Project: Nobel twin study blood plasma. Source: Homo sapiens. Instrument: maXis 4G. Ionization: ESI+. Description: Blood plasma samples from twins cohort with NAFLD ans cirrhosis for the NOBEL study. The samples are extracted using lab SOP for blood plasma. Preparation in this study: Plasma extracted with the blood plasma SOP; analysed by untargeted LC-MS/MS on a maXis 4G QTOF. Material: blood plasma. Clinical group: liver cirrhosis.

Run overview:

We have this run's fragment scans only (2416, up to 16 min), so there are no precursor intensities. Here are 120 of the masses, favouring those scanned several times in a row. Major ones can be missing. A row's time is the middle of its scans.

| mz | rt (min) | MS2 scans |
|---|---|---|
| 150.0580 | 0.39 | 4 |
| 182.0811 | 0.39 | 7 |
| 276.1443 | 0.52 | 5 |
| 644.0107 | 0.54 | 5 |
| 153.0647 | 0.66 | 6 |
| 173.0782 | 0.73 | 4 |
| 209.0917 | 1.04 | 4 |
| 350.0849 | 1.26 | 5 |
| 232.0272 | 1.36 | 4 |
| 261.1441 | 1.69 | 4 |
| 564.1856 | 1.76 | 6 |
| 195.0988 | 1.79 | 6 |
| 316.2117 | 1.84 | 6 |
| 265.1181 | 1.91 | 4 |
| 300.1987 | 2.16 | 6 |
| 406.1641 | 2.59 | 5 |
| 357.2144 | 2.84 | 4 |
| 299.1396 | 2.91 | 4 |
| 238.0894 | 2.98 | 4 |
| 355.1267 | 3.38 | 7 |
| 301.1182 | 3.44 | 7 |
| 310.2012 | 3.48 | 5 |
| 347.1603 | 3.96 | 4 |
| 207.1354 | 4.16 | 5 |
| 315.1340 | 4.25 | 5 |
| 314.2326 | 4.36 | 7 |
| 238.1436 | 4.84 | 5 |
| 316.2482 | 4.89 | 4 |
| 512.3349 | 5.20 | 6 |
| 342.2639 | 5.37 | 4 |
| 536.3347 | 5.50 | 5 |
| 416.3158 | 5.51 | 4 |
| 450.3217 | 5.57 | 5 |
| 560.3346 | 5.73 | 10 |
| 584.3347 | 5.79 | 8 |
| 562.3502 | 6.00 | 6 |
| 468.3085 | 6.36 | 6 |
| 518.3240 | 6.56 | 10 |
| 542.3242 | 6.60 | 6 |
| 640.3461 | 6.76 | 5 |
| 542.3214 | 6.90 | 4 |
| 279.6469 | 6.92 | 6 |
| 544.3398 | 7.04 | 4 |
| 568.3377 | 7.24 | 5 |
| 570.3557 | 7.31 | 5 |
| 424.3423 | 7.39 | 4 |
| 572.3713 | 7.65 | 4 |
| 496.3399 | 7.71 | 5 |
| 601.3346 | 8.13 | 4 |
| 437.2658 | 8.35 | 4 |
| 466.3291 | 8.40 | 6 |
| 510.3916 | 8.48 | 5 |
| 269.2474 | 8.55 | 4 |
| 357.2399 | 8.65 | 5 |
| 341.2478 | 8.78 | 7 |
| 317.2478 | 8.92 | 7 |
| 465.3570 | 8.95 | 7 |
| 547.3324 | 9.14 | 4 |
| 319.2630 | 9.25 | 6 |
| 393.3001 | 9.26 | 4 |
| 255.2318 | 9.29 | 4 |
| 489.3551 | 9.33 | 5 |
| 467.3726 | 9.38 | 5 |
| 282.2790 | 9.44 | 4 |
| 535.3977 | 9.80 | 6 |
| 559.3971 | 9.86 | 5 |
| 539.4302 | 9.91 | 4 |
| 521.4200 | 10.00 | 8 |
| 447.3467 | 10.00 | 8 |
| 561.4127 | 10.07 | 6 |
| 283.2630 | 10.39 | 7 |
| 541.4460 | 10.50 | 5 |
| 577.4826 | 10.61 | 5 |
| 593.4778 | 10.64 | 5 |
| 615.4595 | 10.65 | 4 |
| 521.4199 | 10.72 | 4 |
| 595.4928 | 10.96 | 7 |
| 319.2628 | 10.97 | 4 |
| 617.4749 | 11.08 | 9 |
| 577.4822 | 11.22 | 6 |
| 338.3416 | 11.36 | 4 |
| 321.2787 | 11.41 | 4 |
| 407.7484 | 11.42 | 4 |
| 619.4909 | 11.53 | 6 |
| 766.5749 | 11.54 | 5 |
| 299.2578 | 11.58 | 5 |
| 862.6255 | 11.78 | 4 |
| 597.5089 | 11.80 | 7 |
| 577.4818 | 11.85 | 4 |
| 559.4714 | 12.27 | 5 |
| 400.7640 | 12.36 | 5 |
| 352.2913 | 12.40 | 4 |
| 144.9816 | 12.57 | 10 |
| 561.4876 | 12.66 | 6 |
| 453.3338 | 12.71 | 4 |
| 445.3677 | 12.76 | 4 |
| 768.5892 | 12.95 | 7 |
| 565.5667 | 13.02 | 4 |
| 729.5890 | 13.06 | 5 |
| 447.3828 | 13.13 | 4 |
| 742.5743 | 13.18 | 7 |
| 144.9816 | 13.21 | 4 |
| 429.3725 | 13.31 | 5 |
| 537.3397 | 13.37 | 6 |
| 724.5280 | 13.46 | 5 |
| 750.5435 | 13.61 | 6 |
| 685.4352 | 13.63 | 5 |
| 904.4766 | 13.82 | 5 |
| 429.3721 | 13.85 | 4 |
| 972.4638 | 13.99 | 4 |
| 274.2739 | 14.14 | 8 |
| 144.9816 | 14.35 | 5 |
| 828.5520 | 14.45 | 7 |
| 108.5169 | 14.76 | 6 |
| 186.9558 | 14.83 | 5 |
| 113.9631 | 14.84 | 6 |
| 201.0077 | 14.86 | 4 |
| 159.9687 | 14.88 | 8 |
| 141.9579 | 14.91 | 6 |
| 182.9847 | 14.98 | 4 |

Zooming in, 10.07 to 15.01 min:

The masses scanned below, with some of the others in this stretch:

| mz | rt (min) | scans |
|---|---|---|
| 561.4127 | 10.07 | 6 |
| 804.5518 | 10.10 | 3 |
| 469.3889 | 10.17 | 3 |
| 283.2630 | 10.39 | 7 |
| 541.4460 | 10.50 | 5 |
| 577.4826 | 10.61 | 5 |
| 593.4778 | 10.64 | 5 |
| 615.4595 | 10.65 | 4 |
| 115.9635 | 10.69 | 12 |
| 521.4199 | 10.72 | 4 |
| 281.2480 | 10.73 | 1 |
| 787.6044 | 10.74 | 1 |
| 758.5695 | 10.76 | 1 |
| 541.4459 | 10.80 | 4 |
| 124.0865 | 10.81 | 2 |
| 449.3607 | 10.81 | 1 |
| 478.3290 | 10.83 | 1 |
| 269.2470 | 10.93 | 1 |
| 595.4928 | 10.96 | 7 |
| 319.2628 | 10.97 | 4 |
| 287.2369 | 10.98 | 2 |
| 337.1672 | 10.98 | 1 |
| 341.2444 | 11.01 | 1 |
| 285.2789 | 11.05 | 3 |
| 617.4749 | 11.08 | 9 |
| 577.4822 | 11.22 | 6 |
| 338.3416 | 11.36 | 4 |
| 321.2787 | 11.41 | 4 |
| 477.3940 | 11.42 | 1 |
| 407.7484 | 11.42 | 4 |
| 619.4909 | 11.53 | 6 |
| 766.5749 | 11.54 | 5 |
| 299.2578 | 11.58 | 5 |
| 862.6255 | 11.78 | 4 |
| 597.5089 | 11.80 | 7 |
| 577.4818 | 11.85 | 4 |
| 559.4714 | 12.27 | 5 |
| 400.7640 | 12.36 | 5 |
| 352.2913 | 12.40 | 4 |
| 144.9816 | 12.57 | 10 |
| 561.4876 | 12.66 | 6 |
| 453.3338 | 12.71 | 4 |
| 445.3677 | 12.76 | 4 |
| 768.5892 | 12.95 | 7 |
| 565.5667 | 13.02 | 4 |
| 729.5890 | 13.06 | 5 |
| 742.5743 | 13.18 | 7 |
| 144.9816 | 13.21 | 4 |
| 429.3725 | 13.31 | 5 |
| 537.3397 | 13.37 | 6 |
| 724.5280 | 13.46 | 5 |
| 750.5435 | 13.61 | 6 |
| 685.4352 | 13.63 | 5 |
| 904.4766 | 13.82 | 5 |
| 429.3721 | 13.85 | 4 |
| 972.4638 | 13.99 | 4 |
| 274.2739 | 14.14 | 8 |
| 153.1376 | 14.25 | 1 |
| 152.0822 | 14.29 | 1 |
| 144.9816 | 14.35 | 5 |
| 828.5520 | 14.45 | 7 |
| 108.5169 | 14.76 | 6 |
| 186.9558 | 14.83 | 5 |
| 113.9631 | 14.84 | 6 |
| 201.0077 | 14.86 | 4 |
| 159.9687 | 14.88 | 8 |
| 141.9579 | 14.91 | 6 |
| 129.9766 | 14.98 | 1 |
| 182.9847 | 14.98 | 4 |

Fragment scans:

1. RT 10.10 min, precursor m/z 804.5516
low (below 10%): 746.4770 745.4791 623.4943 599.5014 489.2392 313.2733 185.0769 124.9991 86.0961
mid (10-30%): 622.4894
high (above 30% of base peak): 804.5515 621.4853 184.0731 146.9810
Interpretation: The ion is C44H80NNaO8P+. Class: Glycerophospholipids.
Fragment ions:
m/z 86.0961 C5H12N+
m/z 146.9810 C2H5NaO4P+
m/z 313.2733 C19H37O3+
m/z 745.4791 C41H71NaO8P+ loss of C3H9N
m/z 804.5515 C44H80NNaO8P+ (precursor)

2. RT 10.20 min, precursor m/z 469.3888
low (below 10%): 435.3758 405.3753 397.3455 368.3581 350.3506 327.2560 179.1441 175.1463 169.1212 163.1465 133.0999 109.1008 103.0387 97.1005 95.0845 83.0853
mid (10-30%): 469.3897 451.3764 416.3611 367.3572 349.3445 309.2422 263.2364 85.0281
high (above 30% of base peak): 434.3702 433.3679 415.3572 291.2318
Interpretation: Best ion formula, uncertain: C28H53O5+.
Fragment ions:
m/z 83.0853 C6H11+
m/z 85.0281 C4H5O2+
m/z 95.0845 C7H11+
m/z 97.1005 C7H13+
m/z 103.0387 C4H7O3+
m/z 109.1008 C8H13+
m/z 133.0999 C10H13+
m/z 169.1212 C10H17O2+
m/z 263.2364 C18H31O+
m/z 309.2422 C19H33O3+
m/z 349.3445 C24H45O+
m/z 367.3572 C24H47O2+
m/z 397.3455 C28H45O+
m/z 415.3572 C28H47O2+ loss of 3 H2O
m/z 433.3679 C28H49O3+ loss of 2 H2O
m/z 451.3764 C28H51O4+ loss of H2O
m/z 469.3897 C28H53O5+ (precursor)

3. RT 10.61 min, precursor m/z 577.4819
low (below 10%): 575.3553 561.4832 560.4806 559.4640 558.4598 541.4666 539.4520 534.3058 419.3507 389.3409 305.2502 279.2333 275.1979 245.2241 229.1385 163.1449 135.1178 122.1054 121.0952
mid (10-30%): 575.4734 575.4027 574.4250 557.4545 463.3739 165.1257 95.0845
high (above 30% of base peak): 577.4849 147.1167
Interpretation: By mass alone: 147.1167 C11H15+.

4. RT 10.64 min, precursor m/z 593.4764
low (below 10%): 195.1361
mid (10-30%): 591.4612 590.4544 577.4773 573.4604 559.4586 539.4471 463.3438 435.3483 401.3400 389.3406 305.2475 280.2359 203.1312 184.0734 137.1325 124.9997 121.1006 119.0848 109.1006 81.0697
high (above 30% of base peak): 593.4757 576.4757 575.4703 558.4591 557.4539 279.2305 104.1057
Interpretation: Best ion formula, uncertain: C36H65O6+.

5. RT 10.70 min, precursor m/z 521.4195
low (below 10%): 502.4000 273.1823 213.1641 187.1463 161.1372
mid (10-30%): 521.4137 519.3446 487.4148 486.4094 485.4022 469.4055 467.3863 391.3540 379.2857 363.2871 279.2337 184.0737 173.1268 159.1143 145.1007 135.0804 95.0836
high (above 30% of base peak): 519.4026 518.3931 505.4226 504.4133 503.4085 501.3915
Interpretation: Best ion formula, uncertain: C32H57O5+.

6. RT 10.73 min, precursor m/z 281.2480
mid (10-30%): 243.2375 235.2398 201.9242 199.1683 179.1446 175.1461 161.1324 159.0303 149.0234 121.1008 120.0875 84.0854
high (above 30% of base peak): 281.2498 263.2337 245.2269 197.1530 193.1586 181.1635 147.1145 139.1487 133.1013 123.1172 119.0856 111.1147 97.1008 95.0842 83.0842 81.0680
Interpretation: Mass differences fit 2 H2O to 245.2269. By mass alone: 123.1172 C9H15+, 121.1008 C9H13+, 97.1008 C7H13+.

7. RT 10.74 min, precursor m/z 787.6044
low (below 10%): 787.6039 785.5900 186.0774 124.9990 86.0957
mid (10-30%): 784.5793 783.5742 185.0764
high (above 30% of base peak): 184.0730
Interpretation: The ion is C44H85NO8P+. Class: Glycerophospholipids. What was isolated is the M+1 isotope of that ion.

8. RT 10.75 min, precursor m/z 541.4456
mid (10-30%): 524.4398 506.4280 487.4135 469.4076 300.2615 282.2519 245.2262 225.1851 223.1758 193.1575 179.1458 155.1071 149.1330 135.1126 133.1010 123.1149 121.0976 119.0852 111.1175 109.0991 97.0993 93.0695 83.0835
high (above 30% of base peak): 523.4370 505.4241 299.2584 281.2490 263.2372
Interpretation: Best ion formula, uncertain: C32H61O6+. A better scan would help confirm this.

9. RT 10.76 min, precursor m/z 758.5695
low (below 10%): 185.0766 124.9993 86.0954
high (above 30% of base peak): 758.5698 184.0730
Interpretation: Tentatively the lipid PC 34:2 (C42H80NO8P, [M+H]+).
Fragment ions:
m/z 124.9993 C2H6O4P+
m/z 184.0730 C5H15NO4P+
m/z 758.5698 C42H81NO8P+ (precursor)

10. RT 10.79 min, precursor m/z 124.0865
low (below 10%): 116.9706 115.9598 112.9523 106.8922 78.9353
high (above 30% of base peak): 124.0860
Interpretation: Best ion formula, uncertain: C6H10N3+. A better scan would help confirm this.

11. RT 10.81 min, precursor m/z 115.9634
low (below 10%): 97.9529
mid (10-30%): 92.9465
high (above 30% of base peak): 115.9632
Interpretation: Likely inorganic or metal-containing ion. A better scan would help confirm this.

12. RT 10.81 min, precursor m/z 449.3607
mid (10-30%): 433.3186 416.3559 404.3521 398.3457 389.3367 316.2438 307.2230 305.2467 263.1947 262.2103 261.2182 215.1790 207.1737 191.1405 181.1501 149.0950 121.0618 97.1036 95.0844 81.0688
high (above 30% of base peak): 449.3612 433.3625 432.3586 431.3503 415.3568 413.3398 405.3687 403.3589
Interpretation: The ion is C28H49O4+. A better scan would help confirm this.

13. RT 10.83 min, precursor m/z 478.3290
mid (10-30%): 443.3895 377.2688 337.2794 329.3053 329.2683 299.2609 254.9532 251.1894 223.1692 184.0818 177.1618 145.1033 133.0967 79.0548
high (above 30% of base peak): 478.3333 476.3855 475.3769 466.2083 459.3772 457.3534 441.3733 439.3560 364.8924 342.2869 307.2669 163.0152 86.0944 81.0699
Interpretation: By mass alone: 133.0967 C5H13N2O2+, 81.0699 C6H9+.

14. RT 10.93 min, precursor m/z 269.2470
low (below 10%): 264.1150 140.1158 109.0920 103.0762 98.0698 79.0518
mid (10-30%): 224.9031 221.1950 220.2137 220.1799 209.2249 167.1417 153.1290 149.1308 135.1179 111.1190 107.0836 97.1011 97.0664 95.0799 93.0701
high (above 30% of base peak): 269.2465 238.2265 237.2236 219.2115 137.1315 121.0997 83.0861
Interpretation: The ion is C17H33O2+.

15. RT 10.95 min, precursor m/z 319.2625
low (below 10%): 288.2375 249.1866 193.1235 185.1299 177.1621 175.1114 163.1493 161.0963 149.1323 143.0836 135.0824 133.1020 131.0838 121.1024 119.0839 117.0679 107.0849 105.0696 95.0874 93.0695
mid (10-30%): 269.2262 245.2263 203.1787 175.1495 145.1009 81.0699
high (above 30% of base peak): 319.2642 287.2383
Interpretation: The ion is C21H35O2+.

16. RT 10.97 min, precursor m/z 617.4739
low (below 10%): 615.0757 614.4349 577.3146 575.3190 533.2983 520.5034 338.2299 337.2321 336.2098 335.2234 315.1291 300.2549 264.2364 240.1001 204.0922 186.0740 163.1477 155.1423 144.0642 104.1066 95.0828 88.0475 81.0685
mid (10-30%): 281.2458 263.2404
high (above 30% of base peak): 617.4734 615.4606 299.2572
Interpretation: Best ion formula, uncertain: C36H66NaO6+.

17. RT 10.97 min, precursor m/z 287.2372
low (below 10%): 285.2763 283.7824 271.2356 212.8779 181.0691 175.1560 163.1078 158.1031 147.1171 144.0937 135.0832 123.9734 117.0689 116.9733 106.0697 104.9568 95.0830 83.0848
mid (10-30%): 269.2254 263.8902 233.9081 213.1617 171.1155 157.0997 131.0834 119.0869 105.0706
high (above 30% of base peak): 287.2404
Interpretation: Mass differences fit H2O to 269.2254. By mass alone: 147.1171 C11H15+, 83.0848 C6H11+.

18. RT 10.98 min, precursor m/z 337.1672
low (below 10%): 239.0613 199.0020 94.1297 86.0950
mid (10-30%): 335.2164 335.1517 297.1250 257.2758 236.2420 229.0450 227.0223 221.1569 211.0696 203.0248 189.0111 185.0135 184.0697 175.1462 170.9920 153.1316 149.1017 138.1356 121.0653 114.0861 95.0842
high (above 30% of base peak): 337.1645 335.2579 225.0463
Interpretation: Unknown.

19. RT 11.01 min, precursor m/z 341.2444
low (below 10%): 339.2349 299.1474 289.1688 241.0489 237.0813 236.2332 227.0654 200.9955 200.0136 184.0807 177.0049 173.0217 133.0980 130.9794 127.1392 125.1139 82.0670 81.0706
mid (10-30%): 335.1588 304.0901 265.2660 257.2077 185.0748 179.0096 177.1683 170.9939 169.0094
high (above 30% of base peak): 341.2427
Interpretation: Best ion formula, uncertain: C21H34NaO2+. Another ion of the same compound would help confirm this.

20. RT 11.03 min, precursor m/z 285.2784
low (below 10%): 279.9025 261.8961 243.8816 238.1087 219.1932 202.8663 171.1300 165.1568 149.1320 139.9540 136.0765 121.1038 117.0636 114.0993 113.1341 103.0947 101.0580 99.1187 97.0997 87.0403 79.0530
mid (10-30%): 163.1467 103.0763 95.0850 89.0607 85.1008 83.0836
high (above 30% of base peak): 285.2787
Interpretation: The ion is C18H37O2+.

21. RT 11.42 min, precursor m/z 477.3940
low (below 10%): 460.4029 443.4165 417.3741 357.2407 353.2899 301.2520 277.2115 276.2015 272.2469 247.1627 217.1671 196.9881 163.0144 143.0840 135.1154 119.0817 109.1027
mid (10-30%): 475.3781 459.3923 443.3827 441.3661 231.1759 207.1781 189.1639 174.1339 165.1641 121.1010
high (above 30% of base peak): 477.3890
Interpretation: By mass alone: 174.1339 C6H16N5O+, 165.1641 C12H21+, 121.1010 C9H13+, 119.0817 C4H11N2O2+.

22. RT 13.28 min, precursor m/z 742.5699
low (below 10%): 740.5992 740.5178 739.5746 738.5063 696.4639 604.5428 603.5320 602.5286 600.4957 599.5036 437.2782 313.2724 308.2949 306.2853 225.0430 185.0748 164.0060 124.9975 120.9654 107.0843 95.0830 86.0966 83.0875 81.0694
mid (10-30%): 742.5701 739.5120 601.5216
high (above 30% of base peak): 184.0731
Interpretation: Best ion formula, uncertain: C40H82NNaO7P+. Another ion of the same compound would help confirm this.
Fragment ions:
m/z 599.5036 C39H67O4+
m/z 742.5701 C40H82NNaO7P+ (precursor)

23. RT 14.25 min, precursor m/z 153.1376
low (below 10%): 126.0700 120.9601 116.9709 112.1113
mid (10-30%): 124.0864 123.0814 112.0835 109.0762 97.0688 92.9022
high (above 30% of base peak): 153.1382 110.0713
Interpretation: By mass alone: 112.1113 C7H14N+, 109.0762 C6H9N2+.

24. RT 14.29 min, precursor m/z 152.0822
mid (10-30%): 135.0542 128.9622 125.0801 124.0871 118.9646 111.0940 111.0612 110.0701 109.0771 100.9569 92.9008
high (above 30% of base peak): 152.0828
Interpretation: Best ion formula, uncertain: C7H10N3O+. A better scan would help confirm this.

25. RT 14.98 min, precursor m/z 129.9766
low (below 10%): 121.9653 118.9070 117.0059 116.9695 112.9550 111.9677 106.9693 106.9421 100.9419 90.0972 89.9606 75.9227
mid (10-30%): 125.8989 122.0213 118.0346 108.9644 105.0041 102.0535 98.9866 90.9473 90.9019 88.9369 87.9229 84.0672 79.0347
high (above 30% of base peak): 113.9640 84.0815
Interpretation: Likely inorganic or metal-containing ion.

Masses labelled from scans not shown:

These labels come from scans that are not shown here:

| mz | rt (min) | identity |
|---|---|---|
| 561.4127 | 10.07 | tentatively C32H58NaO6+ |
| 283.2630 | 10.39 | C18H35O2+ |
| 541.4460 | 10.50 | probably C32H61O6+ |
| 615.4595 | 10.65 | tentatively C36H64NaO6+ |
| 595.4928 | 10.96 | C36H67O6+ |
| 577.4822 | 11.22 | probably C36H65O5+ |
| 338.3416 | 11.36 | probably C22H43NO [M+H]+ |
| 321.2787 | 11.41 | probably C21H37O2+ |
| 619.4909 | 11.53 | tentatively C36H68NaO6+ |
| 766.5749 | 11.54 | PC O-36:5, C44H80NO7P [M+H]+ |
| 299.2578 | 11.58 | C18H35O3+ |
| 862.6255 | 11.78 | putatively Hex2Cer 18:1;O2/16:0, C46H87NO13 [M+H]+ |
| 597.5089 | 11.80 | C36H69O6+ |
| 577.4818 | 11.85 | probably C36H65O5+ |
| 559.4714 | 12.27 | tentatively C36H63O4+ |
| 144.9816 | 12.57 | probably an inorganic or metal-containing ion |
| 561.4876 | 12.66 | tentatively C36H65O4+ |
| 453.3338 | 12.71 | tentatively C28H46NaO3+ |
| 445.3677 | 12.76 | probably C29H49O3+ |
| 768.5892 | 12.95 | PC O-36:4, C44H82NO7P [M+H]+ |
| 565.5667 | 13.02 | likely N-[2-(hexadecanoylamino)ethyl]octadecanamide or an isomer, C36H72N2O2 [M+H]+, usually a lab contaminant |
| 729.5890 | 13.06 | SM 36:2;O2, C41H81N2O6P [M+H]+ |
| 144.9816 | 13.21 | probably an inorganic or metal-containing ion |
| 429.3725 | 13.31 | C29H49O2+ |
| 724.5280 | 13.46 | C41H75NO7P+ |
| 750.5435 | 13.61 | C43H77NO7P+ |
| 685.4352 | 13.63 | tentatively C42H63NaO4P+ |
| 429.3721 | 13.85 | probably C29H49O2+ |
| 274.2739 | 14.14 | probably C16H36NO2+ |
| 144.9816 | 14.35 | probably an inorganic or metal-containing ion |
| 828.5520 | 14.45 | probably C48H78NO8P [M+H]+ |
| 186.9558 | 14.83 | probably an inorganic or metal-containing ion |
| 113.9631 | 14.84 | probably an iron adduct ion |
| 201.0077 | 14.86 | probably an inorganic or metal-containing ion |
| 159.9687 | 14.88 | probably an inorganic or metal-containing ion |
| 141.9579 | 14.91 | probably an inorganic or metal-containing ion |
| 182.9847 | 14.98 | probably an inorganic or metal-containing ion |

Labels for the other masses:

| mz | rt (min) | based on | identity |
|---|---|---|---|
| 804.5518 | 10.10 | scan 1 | C44H80NNaO8P+ |
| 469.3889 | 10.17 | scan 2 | tentatively C28H53O5+ |
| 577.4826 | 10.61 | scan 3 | unassigned |
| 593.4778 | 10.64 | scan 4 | tentatively C36H65O6+ |
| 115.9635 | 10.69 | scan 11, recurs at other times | probably an inorganic or metal-containing ion (perhaps background, or a peak's tail) |
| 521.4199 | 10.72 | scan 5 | tentatively C32H57O5+ |
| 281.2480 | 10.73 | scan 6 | unassigned |
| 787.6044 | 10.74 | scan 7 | perhaps an isotope peak of C44H85NO8P+ |
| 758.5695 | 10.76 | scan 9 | tentatively PC 34:2, C42H80NO8P [M+H]+ |
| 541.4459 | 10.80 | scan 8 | tentatively C32H61O6+ |
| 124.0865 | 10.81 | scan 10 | tentatively C6H10N3+ |
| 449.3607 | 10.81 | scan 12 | probably C28H49O4+ |
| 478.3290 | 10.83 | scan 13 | unassigned |
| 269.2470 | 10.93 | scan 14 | probably C17H33O2+ |
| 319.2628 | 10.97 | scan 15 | probably C21H35O2+ |
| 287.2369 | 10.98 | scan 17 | unassigned |
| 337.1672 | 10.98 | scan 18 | unassigned |
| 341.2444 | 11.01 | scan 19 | tentatively C21H34NaO2+ |
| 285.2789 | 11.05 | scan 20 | probably C18H37O2+ |
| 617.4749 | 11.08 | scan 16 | tentatively C36H66NaO6+ |
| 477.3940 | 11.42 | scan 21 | unassigned |
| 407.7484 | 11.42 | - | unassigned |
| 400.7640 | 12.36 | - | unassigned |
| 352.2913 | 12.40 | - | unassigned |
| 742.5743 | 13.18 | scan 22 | tentatively C40H82NNaO7P+ |
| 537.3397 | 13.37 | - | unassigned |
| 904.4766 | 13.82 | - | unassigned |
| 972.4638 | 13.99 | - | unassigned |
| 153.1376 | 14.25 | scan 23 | unassigned |
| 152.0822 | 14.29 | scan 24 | tentatively C7H10N3O+ |
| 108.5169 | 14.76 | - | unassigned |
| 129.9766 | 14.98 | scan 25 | probably an inorganic or metal-containing ion |